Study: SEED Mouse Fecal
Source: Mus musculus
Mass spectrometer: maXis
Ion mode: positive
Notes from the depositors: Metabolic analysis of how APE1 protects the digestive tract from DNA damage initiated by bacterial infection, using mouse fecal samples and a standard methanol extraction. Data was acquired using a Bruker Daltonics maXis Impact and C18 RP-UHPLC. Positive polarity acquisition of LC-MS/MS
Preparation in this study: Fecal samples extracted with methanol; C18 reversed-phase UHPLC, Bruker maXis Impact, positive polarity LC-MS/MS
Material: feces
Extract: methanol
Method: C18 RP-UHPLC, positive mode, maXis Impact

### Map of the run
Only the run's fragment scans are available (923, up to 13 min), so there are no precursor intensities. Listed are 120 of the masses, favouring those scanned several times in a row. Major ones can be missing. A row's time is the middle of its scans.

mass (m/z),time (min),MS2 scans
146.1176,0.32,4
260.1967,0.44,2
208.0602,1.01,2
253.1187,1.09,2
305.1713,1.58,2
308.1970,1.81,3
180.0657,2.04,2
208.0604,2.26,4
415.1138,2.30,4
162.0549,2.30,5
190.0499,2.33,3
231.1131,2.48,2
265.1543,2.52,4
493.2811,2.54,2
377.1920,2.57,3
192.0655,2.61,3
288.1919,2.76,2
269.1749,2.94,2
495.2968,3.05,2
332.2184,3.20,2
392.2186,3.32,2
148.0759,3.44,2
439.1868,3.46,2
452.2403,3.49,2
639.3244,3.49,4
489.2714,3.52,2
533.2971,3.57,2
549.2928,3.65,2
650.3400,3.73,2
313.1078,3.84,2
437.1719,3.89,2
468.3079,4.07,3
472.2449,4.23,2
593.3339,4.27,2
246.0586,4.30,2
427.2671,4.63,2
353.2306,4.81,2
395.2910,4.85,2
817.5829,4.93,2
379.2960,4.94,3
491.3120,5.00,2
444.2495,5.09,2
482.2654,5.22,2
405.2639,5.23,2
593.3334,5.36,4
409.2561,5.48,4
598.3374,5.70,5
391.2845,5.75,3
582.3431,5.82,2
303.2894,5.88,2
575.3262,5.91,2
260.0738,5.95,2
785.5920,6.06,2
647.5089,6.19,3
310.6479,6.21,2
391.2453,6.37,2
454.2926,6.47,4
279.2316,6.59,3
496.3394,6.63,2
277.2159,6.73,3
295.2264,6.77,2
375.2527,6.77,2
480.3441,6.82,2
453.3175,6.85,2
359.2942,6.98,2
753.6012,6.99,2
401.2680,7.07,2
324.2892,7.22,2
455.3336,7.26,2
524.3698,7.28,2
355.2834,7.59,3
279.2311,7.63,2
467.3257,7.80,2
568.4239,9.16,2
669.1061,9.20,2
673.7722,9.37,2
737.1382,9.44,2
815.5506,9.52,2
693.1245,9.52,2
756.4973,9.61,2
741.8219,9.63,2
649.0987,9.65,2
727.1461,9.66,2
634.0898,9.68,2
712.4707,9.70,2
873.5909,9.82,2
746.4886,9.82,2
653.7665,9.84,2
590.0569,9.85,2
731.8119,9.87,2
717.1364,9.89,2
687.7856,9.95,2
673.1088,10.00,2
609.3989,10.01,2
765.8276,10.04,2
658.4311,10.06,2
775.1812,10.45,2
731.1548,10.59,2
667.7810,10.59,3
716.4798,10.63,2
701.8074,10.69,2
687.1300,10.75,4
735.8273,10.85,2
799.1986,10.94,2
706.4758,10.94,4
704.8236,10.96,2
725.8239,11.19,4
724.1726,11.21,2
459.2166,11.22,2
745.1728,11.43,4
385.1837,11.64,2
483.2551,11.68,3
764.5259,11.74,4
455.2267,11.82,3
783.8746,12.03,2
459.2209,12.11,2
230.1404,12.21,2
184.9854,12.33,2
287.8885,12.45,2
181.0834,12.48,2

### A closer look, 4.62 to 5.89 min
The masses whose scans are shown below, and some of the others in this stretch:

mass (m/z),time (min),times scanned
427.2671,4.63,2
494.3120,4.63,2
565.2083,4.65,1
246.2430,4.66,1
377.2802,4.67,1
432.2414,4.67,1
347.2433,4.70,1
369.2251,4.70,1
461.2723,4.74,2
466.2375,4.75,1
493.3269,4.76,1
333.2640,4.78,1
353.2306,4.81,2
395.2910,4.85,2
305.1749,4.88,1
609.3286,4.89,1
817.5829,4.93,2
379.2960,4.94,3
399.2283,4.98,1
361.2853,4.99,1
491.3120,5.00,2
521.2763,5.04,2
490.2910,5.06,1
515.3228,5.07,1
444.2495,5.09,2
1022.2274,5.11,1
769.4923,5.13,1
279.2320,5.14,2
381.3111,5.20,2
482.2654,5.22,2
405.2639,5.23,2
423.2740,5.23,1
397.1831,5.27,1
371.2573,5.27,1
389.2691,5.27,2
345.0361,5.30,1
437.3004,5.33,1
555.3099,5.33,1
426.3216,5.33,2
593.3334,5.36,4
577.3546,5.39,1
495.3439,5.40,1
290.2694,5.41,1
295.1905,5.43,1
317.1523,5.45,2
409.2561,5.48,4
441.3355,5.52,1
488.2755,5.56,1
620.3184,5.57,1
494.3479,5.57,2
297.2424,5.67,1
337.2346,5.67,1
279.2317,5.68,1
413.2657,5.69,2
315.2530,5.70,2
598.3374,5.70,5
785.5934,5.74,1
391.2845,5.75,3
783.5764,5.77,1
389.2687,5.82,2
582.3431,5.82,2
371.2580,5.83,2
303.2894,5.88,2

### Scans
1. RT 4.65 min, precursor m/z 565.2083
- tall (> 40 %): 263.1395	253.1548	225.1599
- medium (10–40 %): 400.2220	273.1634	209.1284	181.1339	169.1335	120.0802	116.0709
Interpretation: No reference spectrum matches. Formula: undetermined. Small ions: 120.0802 C8H10N+, 116.0709 C5H10NO2+. Often a marker: 120.0802 (phenylalanine immonium); isomers are possible.

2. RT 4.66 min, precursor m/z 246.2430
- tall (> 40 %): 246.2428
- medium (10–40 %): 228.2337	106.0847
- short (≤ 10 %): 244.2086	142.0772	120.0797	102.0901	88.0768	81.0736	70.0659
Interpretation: Ion formula probably C14H32NO2+. This scan alone may not settle the call.

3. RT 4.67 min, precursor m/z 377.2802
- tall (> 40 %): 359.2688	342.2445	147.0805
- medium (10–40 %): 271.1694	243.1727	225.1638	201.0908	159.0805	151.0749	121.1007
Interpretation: Ion C22H37N2O3+, likely [M+H]+ of C22H36N2O3; structure open.
Peak assignments: 121.1007: C9H13+; 147.0805: C10H11O+; 151.0749: C9H11O2+; 159.0805: C11H11O+; 201.0908: C13H13O2+; 342.2445: C22H32NO2+ (loss of H2O + NH3); 359.2688: C22H35N2O2+ (loss of H2O)

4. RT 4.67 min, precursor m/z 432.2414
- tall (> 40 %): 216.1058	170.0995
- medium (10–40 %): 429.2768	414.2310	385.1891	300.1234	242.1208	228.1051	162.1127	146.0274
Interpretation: Ion formula probably C21H38NO6S+. This scan alone may not settle the call.
Peak assignments: 146.0274: C5H8NO2S+; 162.1127: C7H16NO3+; 170.0995: C9H16NS+; 216.1058: C10H18NO2S+; 228.1051: C11H18NO2S+; 242.1208: C12H20NO2S+ (loss of C9H18O4); 414.2310: C21H36NO5S+ (loss of H2O)

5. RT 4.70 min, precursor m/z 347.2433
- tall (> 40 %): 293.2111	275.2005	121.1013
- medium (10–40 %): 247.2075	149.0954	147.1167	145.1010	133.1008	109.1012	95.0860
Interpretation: Ion C18H35O6+, likely [M+H]+ of C18H34O6; structure open.
Peak assignments: 95.0860: C7H11+; 109.1012: C8H13+; 121.1013: C9H13+; 133.1008: C10H13+; 145.1010: C11H13+; 147.1167: C11H15+; 149.0954: C10H13O+; 275.2005: C18H27O2+; 293.2111: C18H29O3+ (loss of 3 H2O)

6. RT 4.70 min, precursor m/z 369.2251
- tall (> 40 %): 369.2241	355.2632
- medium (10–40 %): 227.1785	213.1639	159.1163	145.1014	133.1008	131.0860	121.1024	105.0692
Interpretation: Elutes with scan 5, and together they fit one molecule, C18H34O6, as [M+H]+ there and [M+Na]+ here. Without that clue: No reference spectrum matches. Formula: undetermined. Small ions: 159.1163 C12H15+, 145.1014 C11H13+, 133.1008 C10H13+, 131.0860 C10H11+, 105.0692 C8H9+.

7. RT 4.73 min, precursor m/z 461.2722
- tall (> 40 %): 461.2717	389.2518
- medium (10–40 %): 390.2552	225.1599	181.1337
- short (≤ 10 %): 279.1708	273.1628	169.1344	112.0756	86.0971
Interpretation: Ion C21H42NaO9+, likely [M+Na]+ of C21H42O9; structure open. This scan alone may not settle the call.
Chance of each structure for C21H42O9 [M+Na]+: CCCCCCOCCOCCOCCOCCOCCOCCOCCC(=O)O, p=0.31; CC(O)COC(C)COC(C)COC(C)COC(C)COC(C)COCCC(=O)O, p=0.14; not listed, p=0.55

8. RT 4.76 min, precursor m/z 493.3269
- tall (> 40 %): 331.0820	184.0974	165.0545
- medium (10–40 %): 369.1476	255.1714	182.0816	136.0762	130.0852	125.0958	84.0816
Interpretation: Ion formula probably C27H45N2O6+.
Peak assignments: 84.0816: C5H10N+; 125.0958: C8H13O+; 130.0852: C6H12NO2+; 136.0762: C8H10NO+; 165.0545: C9H9O3+; 182.0816: C9H12NO3+; 184.0974: C9H14NO3+; 255.1714: C13H23N2O3+

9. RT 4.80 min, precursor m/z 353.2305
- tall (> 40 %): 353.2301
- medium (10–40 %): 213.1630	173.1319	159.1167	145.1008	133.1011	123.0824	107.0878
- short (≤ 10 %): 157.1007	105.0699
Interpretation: Ion formula probably C20H33O5+.
Peak assignments: 105.0699: C8H9+; 133.1011: C10H13+; 145.1008: C11H13+; 157.1007: C12H13+; 159.1167: C12H15+ (loss of C8H18O5); 173.1319: C13H17+ (loss of C7H16O5); 353.2301: C20H33O5+ (precursor)

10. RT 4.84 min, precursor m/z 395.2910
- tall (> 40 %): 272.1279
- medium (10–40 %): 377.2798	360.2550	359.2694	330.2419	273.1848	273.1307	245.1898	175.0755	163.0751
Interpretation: Ion formula probably C22H39N2O4+. This scan alone may not settle the call.
Peak assignments: 163.0751: C10H11O2+; 175.0755: C11H11O2+; 245.1898: C17H25O+ (loss of C5H14N2O3); 330.2419: C21H32NO2+; 359.2694: C22H35N2O2+ (loss of 2 H2O); 360.2550: C22H34NO3+ (loss of H2O + NH3); 377.2798: C22H37N2O3+ (loss of H2O)

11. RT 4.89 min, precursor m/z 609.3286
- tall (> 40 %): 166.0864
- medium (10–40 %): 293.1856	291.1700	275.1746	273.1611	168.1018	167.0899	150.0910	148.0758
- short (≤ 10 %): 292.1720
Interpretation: Ion C33H45N4O7+, likely [M+H]+ of C33H44N4O7; structure open.
Chance of each structure for C33H44N4O7 [M+H]+: CCC1=C(C)C(Cc2[nH]c(Cc3[nH]c(CC4NC(=O)C(C)=C4CCO)c(C)c3CCC(=O)O)c(CCC(=O)O)c2C)NC1=O, p=0.10; not listed, p=0.90
Peak assignments: 148.0758: C9H10NO+; 150.0910: C9H12NO+; 166.0864: C9H12NO2+; 168.1018: C9H14NO2+; 273.1611: C16H21N2O2+; 275.1746: C16H23N2O2+; 291.1700: C16H23N2O3+; 293.1856: C16H25N2O3+

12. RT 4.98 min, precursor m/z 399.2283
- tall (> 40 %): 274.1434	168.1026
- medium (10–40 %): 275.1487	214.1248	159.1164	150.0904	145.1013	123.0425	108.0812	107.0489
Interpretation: Ion C23H31N2O4+, likely [M+H]+ of C23H30N2O4; structure open. This scan alone may not settle the call.
Peak assignments: 107.0489: C7H7O+; 108.0812: C7H10N+; 145.1013: C11H13+; 150.0904: C9H12NO+; 159.1164: C12H15+; 168.1026: C9H14NO2+; 274.1434: C16H20NO3+ (loss of C7H11NO)

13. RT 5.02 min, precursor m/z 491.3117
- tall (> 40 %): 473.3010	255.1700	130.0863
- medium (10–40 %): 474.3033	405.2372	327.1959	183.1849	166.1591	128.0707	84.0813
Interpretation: Ion formula probably C27H43N2O6+. This scan alone may not settle the call.
Peak assignments: 84.0813: C5H10N+; 128.0707: C6H10NO2+; 130.0863: C6H12NO2+; 166.1591: C11H20N+; 183.1849: C11H23N2+; 255.1700: C13H23N2O3+; 327.1959: C21H27O3+ (loss of C6H16N2O3); 405.2372: C22H33N2O5+ (loss of C5H10O); 473.3010: C27H41N2O5+ (loss of H2O)

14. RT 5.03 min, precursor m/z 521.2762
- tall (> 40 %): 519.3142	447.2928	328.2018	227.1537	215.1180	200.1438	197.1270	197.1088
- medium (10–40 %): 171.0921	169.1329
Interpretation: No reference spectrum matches. Formula: undetermined.

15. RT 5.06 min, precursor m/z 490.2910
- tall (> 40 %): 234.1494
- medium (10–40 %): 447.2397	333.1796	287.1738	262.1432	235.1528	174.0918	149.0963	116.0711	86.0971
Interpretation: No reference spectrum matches. Ranked ion formulas (unconfirmed): C22H46NNaO7P+ 0.32; C24H45NO7P+ 0.23; C26H40N3O6+ 0.21. Small ions: 149.0963 C10H13O+, 116.0711 C5H10NO2+, 86.0971 C5H12N+. Often a marker: 86.0971 (leucine or isoleucine immonium); isomers are possible.

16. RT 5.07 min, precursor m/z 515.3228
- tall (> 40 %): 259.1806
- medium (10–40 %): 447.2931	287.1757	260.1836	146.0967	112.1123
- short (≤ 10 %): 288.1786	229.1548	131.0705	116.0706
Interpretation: Ion C28H43N4O5+, likely [M+H]+ of C28H42N4O5; structure open.
Peak assignments: 112.1123: C7H14N+; 116.0706: C5H10NO2+; 131.0705: C6H11O3+; 146.0967: C10H12N+; 229.1548: C11H21N2O3+; 259.1806: C16H23N2O+; 287.1757: C17H23N2O2+

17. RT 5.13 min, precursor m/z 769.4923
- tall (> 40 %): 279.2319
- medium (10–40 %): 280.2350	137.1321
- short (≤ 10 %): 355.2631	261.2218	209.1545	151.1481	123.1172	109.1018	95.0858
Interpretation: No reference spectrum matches. Formula: undetermined. Small ions: 151.1481 C11H19+, 137.1321 C10H17+, 123.1172 C9H15+, 109.1018 C8H13+, 95.0858 C7H11+.

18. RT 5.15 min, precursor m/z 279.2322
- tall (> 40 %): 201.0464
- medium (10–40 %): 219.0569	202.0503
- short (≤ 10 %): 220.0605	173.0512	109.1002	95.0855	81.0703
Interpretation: Ion formula C18H31O2+; adduct and structure open. This scan alone may not settle the call. Some main peaks are unassigned, so the spectrum may be mixed.

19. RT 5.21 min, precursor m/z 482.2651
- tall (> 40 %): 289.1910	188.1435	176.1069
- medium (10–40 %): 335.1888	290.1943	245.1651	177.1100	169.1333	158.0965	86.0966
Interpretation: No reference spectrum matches. Formula: undetermined. Small ions: 158.0965 C11H12N+, 86.0966 C5H12N+. Often a marker: 86.0966 (leucine or isoleucine immonium); isomers are possible.

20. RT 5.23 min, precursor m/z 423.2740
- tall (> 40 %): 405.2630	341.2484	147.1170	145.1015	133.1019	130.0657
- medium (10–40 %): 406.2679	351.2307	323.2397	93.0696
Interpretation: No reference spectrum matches. Ranked ion formulas (unconfirmed): C25H35N4O2+ 0.11. Mass differences fit H2O to 405.2630. Small ions: 147.1170 C11H15+, 145.1015 C11H13+, 133.1019 C10H13+, 130.0657 C9H8N+, 93.0696 C7H9+. Often a marker: 130.0657 (indole methylene); isomers are possible.

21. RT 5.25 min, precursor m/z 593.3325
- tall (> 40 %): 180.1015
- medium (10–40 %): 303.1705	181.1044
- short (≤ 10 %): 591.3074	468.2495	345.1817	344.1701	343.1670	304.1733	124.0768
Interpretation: Tentatively Urobilinogen, CCC1=C(C)C(Cc2[nH]c(Cc3[nH]c(CC4NC(=O)C(C)=C4CC)c(C)c3CCC(=O)O)c(CCC(=O)O)c2C)NC1=O (C33H44N4O6, [M+H]+).
Chance of each structure for C33H44N4O6 [M+H]+: Urobilinogen, CCC1=C(C)C(Cc2[nH]c(Cc3[nH]c(CC4NC(=O)C(C)=C4CC)c(C)c3CCC(=O)O)c(CCC(=O)O)c2C)NC1=O, p=0.64; CCC1=C(C)C(Cc2[nH]c(Cc3[nH]c(CC4NC(=O)C(CC)=C4C)c(C)c3CCC(=O)O)c(CCC(=O)O)c2C)NC1=O, p=0.06; not listed, p=0.30
Peak assignments: 180.1015: C10H14NO2+; 303.1705: C17H23N2O3+; 468.2495: C26H34N3O5+ (loss of C7H11NO)

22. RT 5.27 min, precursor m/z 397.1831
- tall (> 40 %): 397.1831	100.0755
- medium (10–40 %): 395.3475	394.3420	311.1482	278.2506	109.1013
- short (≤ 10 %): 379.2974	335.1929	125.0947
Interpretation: Ion formula probably C18H30NaO8+. This spectrum alone may not be enough to confirm it.

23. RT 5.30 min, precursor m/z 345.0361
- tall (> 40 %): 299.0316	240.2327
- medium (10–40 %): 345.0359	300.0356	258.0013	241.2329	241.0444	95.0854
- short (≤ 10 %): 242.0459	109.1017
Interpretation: Ion formula probably C16H13N2O3S2+. This scan alone may not settle the call. Some main peaks are unassigned, so the spectrum may be mixed.

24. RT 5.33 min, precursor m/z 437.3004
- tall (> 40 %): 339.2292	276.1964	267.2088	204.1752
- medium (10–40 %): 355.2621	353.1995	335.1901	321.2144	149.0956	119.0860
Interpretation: Ion formula probably C24H41N2O5+.
Peak assignments: 119.0860: C9H11+; 149.0956: C10H13O+; 204.1752: C14H22N+; 276.1964: C17H26NO2+ (loss of C7H15NO3); 339.2292: C18H31N2O4+ (loss of C6H10O)

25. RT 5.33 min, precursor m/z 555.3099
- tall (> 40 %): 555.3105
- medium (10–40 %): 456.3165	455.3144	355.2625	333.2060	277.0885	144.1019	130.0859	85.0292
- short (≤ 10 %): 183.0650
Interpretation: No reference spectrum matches. Formula: undetermined. Small ions: 85.0292 C4H5O2+.

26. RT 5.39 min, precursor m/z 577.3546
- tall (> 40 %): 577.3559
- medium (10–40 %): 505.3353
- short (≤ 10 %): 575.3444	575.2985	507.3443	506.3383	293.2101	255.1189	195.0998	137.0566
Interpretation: Ion C27H54NaO11+, likely [M+Na]+ of C27H54O11; structure open. This ion alone may not settle the call.

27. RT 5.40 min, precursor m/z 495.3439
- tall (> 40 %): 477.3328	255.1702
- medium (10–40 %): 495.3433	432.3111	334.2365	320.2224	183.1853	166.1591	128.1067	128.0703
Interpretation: Ion formula probably C27H47N2O6+.
Peak assignments: 128.0703: C6H10NO2+; 128.1067: C7H14NO+; 166.1591: C11H20N+; 183.1853: C11H23N2+; 255.1702: C13H23N2O3+; 320.2224: C19H30NO3+ (loss of C8H17NO3); 334.2365: C20H32NO3+ (loss of C7H15NO3); 432.3111: C26H42NO4+ (loss of CH5NO2); 477.3328: C27H45N2O5+ (loss of H2O); 495.3433: C27H47N2O6+ (precursor)

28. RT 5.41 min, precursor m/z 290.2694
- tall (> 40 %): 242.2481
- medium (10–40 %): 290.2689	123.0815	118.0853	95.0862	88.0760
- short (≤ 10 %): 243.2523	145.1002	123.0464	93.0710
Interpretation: Ion C16H36NO3+, likely [M+H]+ of C16H35NO3; structure open.
Peak assignments: 88.0760: C4H10NO+; 95.0862: C7H11+; 118.0853: C5H12NO2+ (loss of C11H24O); 242.2481: C15H32NO+ (loss of CH4O2); 290.2689: C16H36NO3+ (precursor)

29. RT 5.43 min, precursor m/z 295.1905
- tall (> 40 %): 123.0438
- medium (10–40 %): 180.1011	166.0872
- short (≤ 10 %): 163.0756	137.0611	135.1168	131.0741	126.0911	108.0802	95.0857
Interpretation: Ion C17H27O4+, likely [M+H]+ of C17H26O4; structure open. This scan alone may not settle the call.
Peak assignments: 95.0857: C7H11+; 135.1168: C10H15+ (loss of C7H12O4); 163.0756: C10H11O2+ (loss of C7H16O2)

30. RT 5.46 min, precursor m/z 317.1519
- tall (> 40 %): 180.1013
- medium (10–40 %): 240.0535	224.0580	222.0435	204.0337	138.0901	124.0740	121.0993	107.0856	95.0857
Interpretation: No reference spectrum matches. Formula: undetermined. Small ions: 107.0856 C8H11+, 95.0857 C7H11+.

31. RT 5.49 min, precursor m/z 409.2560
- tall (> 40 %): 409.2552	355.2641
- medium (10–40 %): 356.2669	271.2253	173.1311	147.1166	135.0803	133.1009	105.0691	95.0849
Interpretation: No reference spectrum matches. Formula: undetermined. Small ions: 147.1166 C11H15+, 133.1009 C10H13+, 105.0691 C8H9+, 95.0849 C7H11+.

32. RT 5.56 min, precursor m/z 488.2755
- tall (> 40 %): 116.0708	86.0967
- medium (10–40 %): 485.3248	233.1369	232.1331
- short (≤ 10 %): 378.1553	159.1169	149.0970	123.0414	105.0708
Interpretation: Ion C26H38N3O6+, likely [M+H]+ of C26H37N3O6; structure open.
Peak assignments: 86.0967: C5H12N+; 105.0708: C8H9+; 116.0708: C5H10NO2+; 159.1169: C12H15+; 232.1331: C14H18NO2+

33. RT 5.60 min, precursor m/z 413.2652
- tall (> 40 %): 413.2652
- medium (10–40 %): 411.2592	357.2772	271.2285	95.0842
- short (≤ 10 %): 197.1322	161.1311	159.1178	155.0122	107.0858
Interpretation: Ion C24H38NaO4+, likely [M+Na]+ of C24H38O4; structure open. Class: Steroids and steroid derivatives.
Chance of each structure for C24H38O4 [M+Na]+: Apocholic acid, CC(CCC(=O)O)C1CCC2=C3CCC4CC(O)CCC4(C)C3CC(O)C21C, p=0.27; not listed, p=0.73
Peak assignments: 107.0858: C8H11+; 197.1322: C15H17+

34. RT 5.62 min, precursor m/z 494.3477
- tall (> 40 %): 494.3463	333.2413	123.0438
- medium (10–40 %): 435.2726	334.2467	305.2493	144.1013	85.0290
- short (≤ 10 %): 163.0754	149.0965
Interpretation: Ion formula probably C28H48NO6+. This scan alone may not settle the call.
Peak assignments: 85.0290: C4H5O2+; 144.1013: C7H14NO2+; 149.0965: C10H13O+; 163.0754: C10H11O2+; 333.2413: C21H33O3+ (loss of C7H15NO3); 435.2726: C25H39O6+ (loss of C3H9N); 494.3463: C28H48NO6+ (precursor)

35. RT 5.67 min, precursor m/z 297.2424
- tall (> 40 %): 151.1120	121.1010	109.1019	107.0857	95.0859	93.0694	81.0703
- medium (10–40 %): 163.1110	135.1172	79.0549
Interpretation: Likely the lipid FA 18:2;O (C18H32O3, [M+H]+).
Peak assignments: 79.0549: C6H7+; 81.0703: C6H9+; 93.0694: C7H9+; 95.0859: C7H11+; 107.0857: C8H11+ (loss of C10H22O3); 109.1019: C8H13+ (loss of C10H20O3); 121.1010: C9H13+ (loss of C9H20O3); 135.1172: C10H15+ (loss of C8H18O3); 151.1120: C10H15O+ (loss of C8H18O2); 163.1110: C11H15O+

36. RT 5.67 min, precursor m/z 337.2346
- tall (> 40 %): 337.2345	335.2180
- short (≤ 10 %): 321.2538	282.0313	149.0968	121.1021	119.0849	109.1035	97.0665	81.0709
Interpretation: Ion formula probably C18H34NaO4+.

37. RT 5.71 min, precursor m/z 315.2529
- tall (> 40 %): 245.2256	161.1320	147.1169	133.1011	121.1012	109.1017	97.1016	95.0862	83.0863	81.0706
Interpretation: Ion C18H35O4+, likely [M+H]+ of C18H34O4; structure open.
Peak assignments: 81.0706: C6H9+; 83.0863: C6H11+; 95.0862: C7H11+; 97.1016: C7H13+; 109.1017: C8H13+; 121.1012: C9H13+; 133.1011: C10H13+; 147.1169: C11H15+; 161.1320: C12H17+

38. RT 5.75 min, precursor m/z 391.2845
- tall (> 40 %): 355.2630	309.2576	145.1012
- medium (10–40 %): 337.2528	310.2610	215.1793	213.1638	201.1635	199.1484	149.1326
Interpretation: Elutes with scan 33, and together they fit one molecule, C24H38O4, as [M+Na]+ there and [M+H]+ here. C24H38O4, seen as [M+H]+. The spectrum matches 12-Ketolithocholic acid, C12CCC(C(C)CCC(=O)O)C1(C)C(=O)CC1C2CCC2CC(O)CCC21C (MSI level 2).
Peak assignments: 145.1012: C11H13+; 149.1326: C11H17+; 199.1484: C15H19+ (loss of C9H20O4); 201.1635: C15H21+ (loss of C9H18O4); 213.1638: C16H21+ (loss of C8H18O4); 215.1793: C16H23+ (loss of C8H16O4); 309.2576: C23H33+; 337.2528: C24H33O+ (loss of 3 H2O); 355.2630: C24H35O2+ (loss of 2 H2O)

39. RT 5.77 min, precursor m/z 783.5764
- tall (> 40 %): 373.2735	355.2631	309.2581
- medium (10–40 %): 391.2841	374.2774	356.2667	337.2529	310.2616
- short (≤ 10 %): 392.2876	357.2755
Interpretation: Ion formula probably C48H79O8+. This spectrum alone may not be enough to confirm it.
Chance of each structure for C48H78O8 [M+H]+: CC(CCC(=O)O)C1CCC2C3C(O)CC4CC(OC(=O)CCC(C)C5CCC6C7C(O)CC8CC(O)CCC8(C)C7CC(O)C56C)CCC4(C)C3CCC12C, p=0.20; CC(CCC(=O)OC1CCC2(C)C(C1)CC(O)C1C2CC(O)C2(C)C(C(C)CCC(=O)O)CCC12)C1CCC2C3CCC4CC(O)CCC4(C)C3CC(O)C12C, p=0.05; CC(CCC(=O)OC1CCC2(C)C(C1)CC(O)C1C2CC(O)C2(C)C(C(C)CCC(=O)O)CCC12)C1CCC2C3C(O)CC4CC(O)CCC4(C)C3CCC12C, p=0.04; not listed, p=0.71
Peak assignments: 309.2581: C23H33+; 337.2529: C24H33O+; 355.2631: C24H35O2+; 373.2735: C24H37O3+; 391.2841: C24H39O4+

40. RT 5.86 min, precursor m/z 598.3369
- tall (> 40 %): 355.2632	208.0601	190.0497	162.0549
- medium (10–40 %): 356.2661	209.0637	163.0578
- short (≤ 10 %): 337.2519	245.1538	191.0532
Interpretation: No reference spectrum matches. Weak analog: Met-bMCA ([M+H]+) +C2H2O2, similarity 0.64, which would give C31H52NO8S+. Formula: undetermined.

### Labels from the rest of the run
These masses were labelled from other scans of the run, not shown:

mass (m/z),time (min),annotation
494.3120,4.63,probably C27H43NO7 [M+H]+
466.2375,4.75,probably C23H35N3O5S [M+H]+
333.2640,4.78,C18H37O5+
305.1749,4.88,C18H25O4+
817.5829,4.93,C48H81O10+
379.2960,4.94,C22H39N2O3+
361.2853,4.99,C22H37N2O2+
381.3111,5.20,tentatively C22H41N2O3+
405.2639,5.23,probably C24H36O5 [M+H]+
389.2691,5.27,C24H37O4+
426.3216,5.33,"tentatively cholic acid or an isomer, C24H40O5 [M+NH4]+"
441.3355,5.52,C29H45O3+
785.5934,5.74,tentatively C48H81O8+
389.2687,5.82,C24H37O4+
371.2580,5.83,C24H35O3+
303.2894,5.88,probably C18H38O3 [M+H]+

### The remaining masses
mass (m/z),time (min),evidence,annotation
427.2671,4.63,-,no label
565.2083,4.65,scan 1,no label
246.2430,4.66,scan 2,tentatively C14H32NO2+
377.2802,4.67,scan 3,probably C22H36N2O3 [M+H]+
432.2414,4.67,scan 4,tentatively C21H38NO6S+
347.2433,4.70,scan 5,probably C18H34O6 [M+H]+
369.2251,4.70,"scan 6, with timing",probably [M+Na]+ of the molecule that gives 347.2433 (C18H34O6)
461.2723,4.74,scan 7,probably C21H42O9 [M+Na]+
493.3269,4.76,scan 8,tentatively C27H45N2O6+
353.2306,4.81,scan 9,tentatively C20H33O5+
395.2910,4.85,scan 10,tentatively C22H39N2O4+
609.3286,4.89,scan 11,probably C33H44N4O7 [M+H]+
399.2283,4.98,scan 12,probably C23H30N2O4 [M+H]+
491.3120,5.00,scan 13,tentatively C27H43N2O6+
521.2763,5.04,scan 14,no label
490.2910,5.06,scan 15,no label
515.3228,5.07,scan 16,probably C28H42N4O5 [M+H]+
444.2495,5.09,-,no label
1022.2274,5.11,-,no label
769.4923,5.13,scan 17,no label
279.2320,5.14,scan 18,probably C18H31O2+ (the spectrum may be mixed)
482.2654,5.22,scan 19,no label
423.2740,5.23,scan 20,no label
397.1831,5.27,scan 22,tentatively C18H30NaO8+
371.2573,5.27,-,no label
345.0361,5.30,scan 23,tentatively C16H13N2O3S2+ (the spectrum may be mixed)
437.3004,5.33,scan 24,tentatively C24H41N2O5+
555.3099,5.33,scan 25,no label
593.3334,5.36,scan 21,"tentatively Urobilinogen, C33H44N4O6 [M+H]+"
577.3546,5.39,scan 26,probably C27H54O11 [M+Na]+
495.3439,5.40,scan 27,tentatively C27H47N2O6+
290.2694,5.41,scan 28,probably C16H35NO3 [M+H]+
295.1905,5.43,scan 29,probably C17H26O4 [M+H]+
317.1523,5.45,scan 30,no label
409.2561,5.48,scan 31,no label
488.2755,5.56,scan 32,probably C26H37N3O6 [M+H]+
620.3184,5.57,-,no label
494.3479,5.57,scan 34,tentatively C28H48NO6+
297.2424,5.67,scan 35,"likely FA 18:2;O, C18H32O3 [M+H]+"
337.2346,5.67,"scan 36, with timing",probably [M+Na]+ of the molecule that gives 315.2530 (C18H34O4)
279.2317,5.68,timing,probably [M+H-H2O]+ of the molecule that gives 297.2424 (likely FA 18:2;O)
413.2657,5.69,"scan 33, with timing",probably [M+Na]+ of the molecule that gives 391.2845 (putatively 12-Ketolithocholic acid)
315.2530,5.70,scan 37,probably C18H34O4 [M+H]+
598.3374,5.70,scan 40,no label
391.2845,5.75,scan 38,"putatively 12-Ketolithocholic acid, C24H38O4 [M+H]+"
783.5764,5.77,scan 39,tentatively C48H79O8+
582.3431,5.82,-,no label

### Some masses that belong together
- At 4.70 min, 2 masses probably come from one molecule, C18H34O6: 347.2433 [M+H]+ and 369.2251 [M+Na]+.
- At 5.67 min, 2 masses probably come from one molecule, likely FA 18:2;O (C18H32O3): 297.2424 [M+H]+ and 279.2317 [M+H-H2O]+.
- At 5.70 min, 2 masses probably come from one molecule, C18H34O4: 315.2530 [M+H]+ and 337.2346 [M+Na]+.
- At 5.75 min, 2 masses probably come from one molecule, putatively 12-Ketolithocholic acid (C24H38O4): 391.2845 [M+H]+ and 413.2657 [M+Na]+.